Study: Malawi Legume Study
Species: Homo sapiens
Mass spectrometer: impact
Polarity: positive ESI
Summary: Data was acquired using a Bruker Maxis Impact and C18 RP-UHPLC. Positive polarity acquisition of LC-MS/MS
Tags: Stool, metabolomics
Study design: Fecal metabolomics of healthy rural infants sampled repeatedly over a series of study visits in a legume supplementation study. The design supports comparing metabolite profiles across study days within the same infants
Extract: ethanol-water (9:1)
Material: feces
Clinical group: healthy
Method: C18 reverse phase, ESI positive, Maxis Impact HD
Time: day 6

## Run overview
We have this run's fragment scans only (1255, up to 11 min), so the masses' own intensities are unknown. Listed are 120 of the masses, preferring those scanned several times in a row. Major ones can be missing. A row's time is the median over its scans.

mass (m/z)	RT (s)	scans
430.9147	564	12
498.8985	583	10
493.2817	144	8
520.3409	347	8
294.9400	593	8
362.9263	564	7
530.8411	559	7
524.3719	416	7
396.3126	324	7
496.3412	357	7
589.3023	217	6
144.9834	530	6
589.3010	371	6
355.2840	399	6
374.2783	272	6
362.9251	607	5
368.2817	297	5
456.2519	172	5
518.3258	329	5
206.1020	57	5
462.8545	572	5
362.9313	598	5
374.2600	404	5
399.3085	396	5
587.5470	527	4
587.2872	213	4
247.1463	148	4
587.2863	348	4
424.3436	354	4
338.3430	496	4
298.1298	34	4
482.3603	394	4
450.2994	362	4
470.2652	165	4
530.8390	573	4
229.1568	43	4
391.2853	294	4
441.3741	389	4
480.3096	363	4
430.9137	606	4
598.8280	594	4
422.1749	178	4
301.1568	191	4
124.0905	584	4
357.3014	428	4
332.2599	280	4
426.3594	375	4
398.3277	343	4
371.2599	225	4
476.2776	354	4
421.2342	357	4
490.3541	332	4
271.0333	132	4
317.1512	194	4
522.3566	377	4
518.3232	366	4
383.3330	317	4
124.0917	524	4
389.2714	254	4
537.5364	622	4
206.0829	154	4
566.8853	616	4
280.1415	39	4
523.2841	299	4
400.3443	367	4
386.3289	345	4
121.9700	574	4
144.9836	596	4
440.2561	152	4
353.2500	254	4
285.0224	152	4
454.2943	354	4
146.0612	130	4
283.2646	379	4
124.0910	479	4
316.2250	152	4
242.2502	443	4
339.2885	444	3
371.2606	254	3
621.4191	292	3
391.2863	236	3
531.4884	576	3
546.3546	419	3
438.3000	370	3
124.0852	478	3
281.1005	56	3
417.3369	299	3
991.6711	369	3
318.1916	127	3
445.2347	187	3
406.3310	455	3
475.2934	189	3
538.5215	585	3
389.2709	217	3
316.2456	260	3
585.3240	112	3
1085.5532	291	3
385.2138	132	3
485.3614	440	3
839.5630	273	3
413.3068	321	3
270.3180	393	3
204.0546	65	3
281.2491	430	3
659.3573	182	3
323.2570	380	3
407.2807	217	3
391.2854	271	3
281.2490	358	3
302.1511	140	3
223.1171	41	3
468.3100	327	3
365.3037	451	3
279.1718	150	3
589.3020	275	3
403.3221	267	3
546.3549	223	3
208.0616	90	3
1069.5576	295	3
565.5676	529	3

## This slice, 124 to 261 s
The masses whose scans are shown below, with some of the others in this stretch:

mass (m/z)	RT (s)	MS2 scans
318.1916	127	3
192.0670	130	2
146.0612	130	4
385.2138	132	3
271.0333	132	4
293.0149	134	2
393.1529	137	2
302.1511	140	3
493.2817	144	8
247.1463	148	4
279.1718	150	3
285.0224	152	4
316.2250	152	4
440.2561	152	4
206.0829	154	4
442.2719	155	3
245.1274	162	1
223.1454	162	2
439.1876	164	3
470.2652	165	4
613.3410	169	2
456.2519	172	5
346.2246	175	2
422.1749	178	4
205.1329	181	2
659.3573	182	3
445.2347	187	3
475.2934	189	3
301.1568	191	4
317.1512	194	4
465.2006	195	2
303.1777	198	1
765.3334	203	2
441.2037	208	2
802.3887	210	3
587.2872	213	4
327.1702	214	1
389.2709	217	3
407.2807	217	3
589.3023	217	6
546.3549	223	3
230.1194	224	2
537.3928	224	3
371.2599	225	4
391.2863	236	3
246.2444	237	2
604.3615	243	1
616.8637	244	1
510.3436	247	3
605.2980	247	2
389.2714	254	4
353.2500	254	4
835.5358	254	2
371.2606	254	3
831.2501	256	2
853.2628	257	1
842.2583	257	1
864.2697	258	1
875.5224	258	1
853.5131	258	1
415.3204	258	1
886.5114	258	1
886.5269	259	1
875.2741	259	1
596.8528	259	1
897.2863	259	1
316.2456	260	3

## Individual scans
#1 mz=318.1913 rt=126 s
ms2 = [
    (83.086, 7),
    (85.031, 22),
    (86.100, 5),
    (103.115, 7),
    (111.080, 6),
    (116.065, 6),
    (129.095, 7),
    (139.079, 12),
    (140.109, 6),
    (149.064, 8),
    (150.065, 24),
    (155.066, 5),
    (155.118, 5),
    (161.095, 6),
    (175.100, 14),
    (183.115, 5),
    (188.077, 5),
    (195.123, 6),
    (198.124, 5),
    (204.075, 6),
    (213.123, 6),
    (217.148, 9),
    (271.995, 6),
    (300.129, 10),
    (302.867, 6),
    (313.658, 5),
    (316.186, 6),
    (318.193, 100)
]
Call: The ion is C15H28NO6+. A better scan would help confirm this.

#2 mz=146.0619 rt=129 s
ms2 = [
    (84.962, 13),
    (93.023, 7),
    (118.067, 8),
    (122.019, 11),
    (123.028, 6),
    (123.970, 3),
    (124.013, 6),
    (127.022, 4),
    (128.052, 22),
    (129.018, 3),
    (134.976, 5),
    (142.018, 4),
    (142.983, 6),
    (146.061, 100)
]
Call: Tentative composition C9H8NO+. A better scan would help confirm this.

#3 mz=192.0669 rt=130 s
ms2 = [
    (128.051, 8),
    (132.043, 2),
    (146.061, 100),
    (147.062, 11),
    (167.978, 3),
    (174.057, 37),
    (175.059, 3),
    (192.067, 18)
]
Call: [M+H]+ of C10H9NO3; best candidate, uncertain: (2-oxo-2,3-dihydro-1H-indol-3-yl)acetic acid, O=C(O)CC1C(O)=Nc2ccccc21. A better scan would help confirm this.
Chance of each structure for C10H9NO3 [M+H]+:
(2-oxo-2,3-dihydro-1H-indol-3-yl)acetic acid, O=C(O)CC1C(O)=Nc2ccccc21 57%
5-hydroxyindole-3-acetic acid, O=C(O)Cc1c[nH]c2ccc(O)cc12 4%
not listed 39%
Annotated peaks:
128.051: C9H6N+ (loss of CH2O2 + H2O)
146.061: C9H8NO+ (loss of CH2O2)
192.067: C10H10NO3+ precursor

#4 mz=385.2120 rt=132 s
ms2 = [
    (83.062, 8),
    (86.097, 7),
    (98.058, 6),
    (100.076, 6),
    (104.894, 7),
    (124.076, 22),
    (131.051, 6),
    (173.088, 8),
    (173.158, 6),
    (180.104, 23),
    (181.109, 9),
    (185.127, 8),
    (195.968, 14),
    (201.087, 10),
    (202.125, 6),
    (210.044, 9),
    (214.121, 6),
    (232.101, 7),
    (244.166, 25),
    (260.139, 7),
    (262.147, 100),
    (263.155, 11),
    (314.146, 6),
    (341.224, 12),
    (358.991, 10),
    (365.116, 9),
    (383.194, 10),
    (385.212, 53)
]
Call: Tentative composition C22H29N2O4+. A better scan would help confirm this.
Annotated peaks:
86.097: C5H12N+
100.076: C5H10NO+
124.076: C7H10NO+
131.051: C9H7O+
180.104: C10H14NO2+
185.127: C9H17N2O2+
201.087: C8H13N2O4+
202.125: C13H16NO+
263.155: C18H19N2+
341.224: C21H29N2O2+ (loss of CO2)
385.212: C22H29N2O4+ precursor

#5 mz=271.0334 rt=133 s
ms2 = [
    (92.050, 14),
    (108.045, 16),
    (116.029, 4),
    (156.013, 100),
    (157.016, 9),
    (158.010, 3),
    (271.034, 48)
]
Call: [M+H]+, C9H10N4O2S2, Cc1nnc(NS(=O)(=O)c2ccc(N)cc2)s1, sulfamethizole [level 2]. Compound class: Benzene and substituted derivatives.
Annotated peaks:
92.050: C6H6N+ from *c1ccc(N)cc1
108.045: C6H6NO+
116.029: C3H6N3S+
156.013: C6H6NO2S+ from *S(=O)(=O)c1ccc(N)cc1
158.010: C6H8NS2+
271.034: C9H11N4O2S2+ precursor

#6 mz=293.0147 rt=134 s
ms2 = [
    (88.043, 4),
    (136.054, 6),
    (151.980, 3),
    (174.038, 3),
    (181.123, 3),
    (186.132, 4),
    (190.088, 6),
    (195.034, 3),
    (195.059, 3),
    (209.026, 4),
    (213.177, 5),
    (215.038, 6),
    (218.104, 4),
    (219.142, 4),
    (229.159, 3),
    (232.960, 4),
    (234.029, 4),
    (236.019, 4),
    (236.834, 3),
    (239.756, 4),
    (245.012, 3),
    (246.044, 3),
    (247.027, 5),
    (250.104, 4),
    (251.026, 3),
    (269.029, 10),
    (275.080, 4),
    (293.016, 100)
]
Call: Comes out with scan 5, and the two masses fit one molecule, C9H10N4O2S2, as [M+H]+ there and [M+Na]+ here. That would make the ion C9H10N4NaO2S2+.

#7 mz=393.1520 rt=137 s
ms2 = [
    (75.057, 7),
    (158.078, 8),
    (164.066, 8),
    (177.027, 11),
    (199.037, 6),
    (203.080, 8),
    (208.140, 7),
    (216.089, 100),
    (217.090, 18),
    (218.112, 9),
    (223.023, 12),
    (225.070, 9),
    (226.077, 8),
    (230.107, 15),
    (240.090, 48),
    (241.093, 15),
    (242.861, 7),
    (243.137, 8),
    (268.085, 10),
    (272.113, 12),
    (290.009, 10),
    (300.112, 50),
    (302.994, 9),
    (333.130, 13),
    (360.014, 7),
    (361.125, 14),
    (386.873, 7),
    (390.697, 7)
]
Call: Precursor loses CH4O to 361.125, C2H4O2 to 333.130. Low-mass fragments fit 75.057 C2H7N2O+. No formula scored well. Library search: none.

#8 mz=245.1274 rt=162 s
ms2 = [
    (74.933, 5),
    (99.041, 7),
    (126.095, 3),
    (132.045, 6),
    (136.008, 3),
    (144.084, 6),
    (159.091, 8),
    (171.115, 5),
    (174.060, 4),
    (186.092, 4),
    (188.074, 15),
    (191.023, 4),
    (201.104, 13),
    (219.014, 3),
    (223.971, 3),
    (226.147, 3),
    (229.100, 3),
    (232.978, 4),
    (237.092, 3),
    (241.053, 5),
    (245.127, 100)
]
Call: The ion is C12H18N2NaO2+. Another ion of the same compound would help confirm this.

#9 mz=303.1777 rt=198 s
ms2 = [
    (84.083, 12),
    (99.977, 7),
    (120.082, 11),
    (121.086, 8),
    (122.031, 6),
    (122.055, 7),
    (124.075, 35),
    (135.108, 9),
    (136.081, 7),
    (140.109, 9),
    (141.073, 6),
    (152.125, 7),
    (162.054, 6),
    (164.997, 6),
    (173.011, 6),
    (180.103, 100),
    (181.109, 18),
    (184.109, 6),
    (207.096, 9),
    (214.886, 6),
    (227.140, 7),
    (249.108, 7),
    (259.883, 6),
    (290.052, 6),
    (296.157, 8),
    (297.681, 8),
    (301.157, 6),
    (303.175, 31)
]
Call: No formula scored well. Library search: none.

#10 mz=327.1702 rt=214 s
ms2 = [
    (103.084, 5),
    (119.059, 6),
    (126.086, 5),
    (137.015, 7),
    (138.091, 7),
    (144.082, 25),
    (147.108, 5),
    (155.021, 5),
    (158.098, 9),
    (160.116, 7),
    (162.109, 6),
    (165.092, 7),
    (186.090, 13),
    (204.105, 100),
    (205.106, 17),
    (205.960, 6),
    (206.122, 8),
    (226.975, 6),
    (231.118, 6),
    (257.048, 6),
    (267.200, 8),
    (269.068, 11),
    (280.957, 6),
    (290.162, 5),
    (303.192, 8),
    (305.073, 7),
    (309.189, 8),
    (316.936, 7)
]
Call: Tentative composition C19H23N2O3+. Another ion of the same compound would help confirm this. Much of the strong signal is not assigned to this ion.

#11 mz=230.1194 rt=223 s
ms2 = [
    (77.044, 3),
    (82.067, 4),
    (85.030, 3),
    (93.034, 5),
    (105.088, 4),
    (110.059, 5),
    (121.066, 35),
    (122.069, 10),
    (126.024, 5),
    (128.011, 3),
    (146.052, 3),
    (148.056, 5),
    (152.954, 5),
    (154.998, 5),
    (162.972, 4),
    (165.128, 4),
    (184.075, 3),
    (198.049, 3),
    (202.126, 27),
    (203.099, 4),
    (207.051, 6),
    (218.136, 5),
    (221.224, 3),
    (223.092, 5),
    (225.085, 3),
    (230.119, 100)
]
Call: The ion is C14H16NO2+. A better scan would help confirm this.

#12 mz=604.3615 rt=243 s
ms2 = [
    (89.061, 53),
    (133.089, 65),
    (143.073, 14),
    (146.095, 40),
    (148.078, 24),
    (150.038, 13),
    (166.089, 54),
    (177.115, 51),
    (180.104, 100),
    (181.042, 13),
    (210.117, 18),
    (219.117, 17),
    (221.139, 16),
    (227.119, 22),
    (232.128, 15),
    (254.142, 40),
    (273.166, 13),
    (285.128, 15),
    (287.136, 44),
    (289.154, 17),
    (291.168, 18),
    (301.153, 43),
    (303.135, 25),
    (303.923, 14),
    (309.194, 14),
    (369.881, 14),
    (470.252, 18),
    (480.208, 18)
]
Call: Low-mass fragments fit 89.061 C4H9O2+. Tentative formulas, best first: C30H55NO9P+, score 0.18. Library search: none.

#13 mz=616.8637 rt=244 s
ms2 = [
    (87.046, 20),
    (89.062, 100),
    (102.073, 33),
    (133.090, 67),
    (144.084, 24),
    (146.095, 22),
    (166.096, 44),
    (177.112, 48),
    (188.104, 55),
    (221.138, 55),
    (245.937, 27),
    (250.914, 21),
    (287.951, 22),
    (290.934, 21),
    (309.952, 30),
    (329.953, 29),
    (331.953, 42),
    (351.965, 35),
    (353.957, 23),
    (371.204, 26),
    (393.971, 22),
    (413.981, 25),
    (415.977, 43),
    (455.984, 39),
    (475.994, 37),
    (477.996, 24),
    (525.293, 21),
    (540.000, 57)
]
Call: Likely inorganic or metal-containing ion. A better scan would help confirm this.

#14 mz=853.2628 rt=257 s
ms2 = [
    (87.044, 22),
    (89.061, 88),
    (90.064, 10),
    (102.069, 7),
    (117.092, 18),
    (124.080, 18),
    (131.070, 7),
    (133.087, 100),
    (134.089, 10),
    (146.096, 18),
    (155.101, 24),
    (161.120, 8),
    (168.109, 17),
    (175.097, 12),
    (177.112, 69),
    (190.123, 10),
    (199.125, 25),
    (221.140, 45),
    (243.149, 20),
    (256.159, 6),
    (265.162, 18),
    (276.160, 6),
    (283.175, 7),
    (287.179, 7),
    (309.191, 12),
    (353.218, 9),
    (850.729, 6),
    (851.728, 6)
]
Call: Low-mass fragments fit 89.061 C4H9O2+, 87.044 C4H7O2+. No formula scored well. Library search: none.

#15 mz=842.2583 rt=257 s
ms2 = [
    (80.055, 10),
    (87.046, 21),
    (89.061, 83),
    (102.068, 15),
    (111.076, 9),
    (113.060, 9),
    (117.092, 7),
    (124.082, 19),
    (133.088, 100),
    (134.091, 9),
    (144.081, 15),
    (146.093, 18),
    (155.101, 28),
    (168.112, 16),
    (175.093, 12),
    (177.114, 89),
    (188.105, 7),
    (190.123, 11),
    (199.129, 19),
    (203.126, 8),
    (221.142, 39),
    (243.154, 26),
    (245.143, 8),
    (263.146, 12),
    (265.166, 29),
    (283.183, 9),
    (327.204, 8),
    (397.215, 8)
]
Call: Low-mass fragments fit 144.081 C10H10N+, 89.061 C4H9O2+. No formula scored well. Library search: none.

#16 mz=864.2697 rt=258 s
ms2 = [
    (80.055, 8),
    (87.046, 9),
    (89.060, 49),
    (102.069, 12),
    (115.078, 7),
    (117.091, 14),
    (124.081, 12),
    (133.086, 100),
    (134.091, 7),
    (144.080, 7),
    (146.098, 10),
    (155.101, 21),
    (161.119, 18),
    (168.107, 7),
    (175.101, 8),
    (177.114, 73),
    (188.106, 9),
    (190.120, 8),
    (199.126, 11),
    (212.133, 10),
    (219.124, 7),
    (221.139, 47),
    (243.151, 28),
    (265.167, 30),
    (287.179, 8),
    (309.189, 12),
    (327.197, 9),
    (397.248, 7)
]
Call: Low-mass fragments fit 89.060 C4H9O2+, 87.046 C4H7O2+. No formula scored well. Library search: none.

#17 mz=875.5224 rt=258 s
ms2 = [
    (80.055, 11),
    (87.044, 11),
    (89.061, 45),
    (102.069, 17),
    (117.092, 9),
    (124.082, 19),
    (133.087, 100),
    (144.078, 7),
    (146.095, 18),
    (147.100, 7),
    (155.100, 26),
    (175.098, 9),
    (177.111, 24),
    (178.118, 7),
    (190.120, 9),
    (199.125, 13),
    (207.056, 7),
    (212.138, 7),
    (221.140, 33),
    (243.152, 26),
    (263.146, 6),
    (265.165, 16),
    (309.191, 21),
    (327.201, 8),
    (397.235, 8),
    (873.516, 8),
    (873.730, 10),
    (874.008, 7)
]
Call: Low-mass fragments fit 89.061 C4H9O2+, 87.044 C4H7O2+. No formula scored well. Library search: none.

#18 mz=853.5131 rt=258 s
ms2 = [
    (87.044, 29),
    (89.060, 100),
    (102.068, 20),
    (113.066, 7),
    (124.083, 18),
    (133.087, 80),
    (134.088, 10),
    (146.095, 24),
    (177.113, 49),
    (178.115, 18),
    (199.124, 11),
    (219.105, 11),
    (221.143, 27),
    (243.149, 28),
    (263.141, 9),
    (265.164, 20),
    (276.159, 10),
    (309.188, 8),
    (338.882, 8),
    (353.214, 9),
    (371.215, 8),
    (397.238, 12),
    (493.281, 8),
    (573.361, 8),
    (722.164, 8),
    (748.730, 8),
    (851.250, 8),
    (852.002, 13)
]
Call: Low-mass fragments fit 89.060 C4H9O2+, 87.044 C4H7O2+. No formula scored well. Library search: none.

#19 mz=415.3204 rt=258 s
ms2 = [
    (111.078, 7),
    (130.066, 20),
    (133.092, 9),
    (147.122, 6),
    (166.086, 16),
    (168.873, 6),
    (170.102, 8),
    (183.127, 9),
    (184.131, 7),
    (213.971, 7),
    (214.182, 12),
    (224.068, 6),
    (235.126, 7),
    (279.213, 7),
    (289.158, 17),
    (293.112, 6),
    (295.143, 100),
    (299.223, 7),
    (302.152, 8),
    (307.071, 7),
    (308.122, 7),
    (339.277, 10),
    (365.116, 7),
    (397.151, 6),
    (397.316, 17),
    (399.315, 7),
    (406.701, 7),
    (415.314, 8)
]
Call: Tentative composition C27H43O3+. A better scan would help confirm this. Much of the strong signal is not assigned to this ion.

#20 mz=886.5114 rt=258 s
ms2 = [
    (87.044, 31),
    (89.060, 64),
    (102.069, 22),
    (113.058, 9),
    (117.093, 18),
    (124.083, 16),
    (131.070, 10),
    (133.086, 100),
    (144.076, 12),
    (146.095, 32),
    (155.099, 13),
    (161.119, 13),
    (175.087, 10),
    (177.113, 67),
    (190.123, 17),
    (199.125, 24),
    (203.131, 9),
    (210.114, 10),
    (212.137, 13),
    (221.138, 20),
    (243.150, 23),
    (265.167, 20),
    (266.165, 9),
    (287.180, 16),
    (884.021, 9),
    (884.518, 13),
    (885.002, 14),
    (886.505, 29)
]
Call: Low-mass fragments fit 117.093 C6H13O2+, 89.060 C4H9O2+, 87.044 C4H7O2+. No formula scored well. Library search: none.

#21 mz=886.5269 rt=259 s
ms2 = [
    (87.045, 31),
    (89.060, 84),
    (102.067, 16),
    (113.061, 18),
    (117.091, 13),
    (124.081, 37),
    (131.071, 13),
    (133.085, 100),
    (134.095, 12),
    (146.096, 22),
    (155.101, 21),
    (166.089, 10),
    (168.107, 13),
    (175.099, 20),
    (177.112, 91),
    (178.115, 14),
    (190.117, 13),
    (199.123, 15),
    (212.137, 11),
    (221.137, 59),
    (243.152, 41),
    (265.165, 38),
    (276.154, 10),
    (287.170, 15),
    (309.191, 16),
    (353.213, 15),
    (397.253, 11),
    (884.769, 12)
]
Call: Low-mass fragments fit 89.060 C4H9O2+, 87.045 C4H7O2+. No formula scored well. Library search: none.

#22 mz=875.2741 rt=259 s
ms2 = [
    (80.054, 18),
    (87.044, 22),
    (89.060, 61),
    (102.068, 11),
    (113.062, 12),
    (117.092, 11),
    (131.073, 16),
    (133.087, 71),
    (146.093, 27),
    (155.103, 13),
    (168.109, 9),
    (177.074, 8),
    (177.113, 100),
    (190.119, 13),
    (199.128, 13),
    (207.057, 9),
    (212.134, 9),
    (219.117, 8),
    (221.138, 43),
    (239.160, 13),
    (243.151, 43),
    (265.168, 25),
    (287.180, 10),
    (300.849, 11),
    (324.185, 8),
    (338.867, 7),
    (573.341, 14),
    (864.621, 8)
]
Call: Low-mass fragments fit 89.060 C4H9O2+, 87.044 C4H7O2+. No formula scored well. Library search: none.

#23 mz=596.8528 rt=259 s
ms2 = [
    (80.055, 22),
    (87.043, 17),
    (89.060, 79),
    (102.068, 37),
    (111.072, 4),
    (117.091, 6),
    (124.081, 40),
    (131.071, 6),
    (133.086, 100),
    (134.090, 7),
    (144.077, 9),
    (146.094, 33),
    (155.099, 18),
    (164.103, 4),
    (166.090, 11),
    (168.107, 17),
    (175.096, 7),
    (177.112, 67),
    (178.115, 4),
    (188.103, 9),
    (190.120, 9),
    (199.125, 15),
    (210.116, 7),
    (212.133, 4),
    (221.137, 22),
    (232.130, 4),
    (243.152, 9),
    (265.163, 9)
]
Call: Low-mass fragments fit 89.060 C4H9O2+, 87.043 C4H7O2+. No formula scored well. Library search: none.

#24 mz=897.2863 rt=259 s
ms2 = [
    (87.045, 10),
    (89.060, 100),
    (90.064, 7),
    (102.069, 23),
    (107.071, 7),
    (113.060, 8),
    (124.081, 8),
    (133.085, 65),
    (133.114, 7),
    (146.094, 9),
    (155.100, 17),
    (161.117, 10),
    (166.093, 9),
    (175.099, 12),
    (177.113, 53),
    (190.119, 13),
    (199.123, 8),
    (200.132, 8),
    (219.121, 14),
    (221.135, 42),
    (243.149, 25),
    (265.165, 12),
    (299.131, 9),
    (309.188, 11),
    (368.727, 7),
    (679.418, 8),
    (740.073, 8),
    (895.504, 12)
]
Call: Low-mass fragments fit 89.060 C4H9O2+, 87.045 C4H7O2+. No formula scored well. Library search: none.

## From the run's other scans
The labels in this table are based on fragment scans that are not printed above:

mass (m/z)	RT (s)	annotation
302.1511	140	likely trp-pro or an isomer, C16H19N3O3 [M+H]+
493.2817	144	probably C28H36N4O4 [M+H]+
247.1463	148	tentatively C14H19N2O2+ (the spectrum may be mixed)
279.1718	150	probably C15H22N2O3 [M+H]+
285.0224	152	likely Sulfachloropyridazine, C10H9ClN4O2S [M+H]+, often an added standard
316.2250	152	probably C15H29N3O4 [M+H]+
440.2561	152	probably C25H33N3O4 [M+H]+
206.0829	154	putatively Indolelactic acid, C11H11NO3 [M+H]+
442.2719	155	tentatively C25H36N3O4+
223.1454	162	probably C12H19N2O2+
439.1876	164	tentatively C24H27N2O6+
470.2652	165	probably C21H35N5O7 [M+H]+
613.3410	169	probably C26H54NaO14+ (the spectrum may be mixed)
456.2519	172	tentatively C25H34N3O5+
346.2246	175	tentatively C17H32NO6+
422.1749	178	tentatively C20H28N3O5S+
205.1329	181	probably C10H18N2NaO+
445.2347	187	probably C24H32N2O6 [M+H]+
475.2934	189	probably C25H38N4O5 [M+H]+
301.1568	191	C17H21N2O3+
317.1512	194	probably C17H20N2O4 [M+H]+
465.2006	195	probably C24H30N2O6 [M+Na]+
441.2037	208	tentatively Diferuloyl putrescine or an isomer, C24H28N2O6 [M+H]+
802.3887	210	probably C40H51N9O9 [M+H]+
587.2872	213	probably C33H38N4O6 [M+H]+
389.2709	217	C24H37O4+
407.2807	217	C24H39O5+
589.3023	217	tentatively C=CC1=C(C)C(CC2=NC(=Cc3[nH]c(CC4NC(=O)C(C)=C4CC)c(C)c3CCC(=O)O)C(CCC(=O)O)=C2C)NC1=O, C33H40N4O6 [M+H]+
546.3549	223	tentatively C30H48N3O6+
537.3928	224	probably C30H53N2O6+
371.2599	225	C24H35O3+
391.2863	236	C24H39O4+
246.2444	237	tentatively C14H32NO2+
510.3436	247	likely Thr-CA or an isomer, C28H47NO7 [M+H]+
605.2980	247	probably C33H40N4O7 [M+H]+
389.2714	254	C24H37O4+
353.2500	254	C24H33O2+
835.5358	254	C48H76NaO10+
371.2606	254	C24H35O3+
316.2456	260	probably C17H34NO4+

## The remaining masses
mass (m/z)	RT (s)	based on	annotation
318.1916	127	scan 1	probably C15H28NO6+
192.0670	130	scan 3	tentatively (2-oxo-2,3-dihydro-1H-indol-3-yl)acetic acid, C10H9NO3 [M+H]+
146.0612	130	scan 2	tentatively C9H8NO+
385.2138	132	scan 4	tentatively C22H29N2O4+
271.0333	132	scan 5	putatively sulfamethizole, C9H10N4O2S2 [M+H]+, often an added standard
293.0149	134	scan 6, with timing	probably [M+Na]+ of the molecule that gives 271.0333 (putatively sulfamethizole), often an added standard
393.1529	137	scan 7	unknown
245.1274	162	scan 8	probably C12H18N2NaO2+
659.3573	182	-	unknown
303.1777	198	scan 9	unknown
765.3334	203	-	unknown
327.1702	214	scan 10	tentatively C19H23N2O3+ (the spectrum may be mixed)
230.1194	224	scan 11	probably C14H16NO2+
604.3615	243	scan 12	unknown
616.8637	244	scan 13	probably an inorganic or metal-containing ion
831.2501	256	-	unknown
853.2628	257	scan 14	unknown
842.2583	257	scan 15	unknown
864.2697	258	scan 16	unknown
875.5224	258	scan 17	unknown
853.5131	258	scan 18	unknown
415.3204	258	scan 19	tentatively C27H43O3+ (the spectrum may be mixed)
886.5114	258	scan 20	unknown
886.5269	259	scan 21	unknown
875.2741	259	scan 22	unknown
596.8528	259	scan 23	unknown
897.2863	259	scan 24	unknown

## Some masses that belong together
- At 132 s, 2 masses probably come from one molecule, putatively sulfamethizole (C9H10N4O2S2), often an added standard: 271.0333 [M+H]+ and 293.0149 [M+Na]+.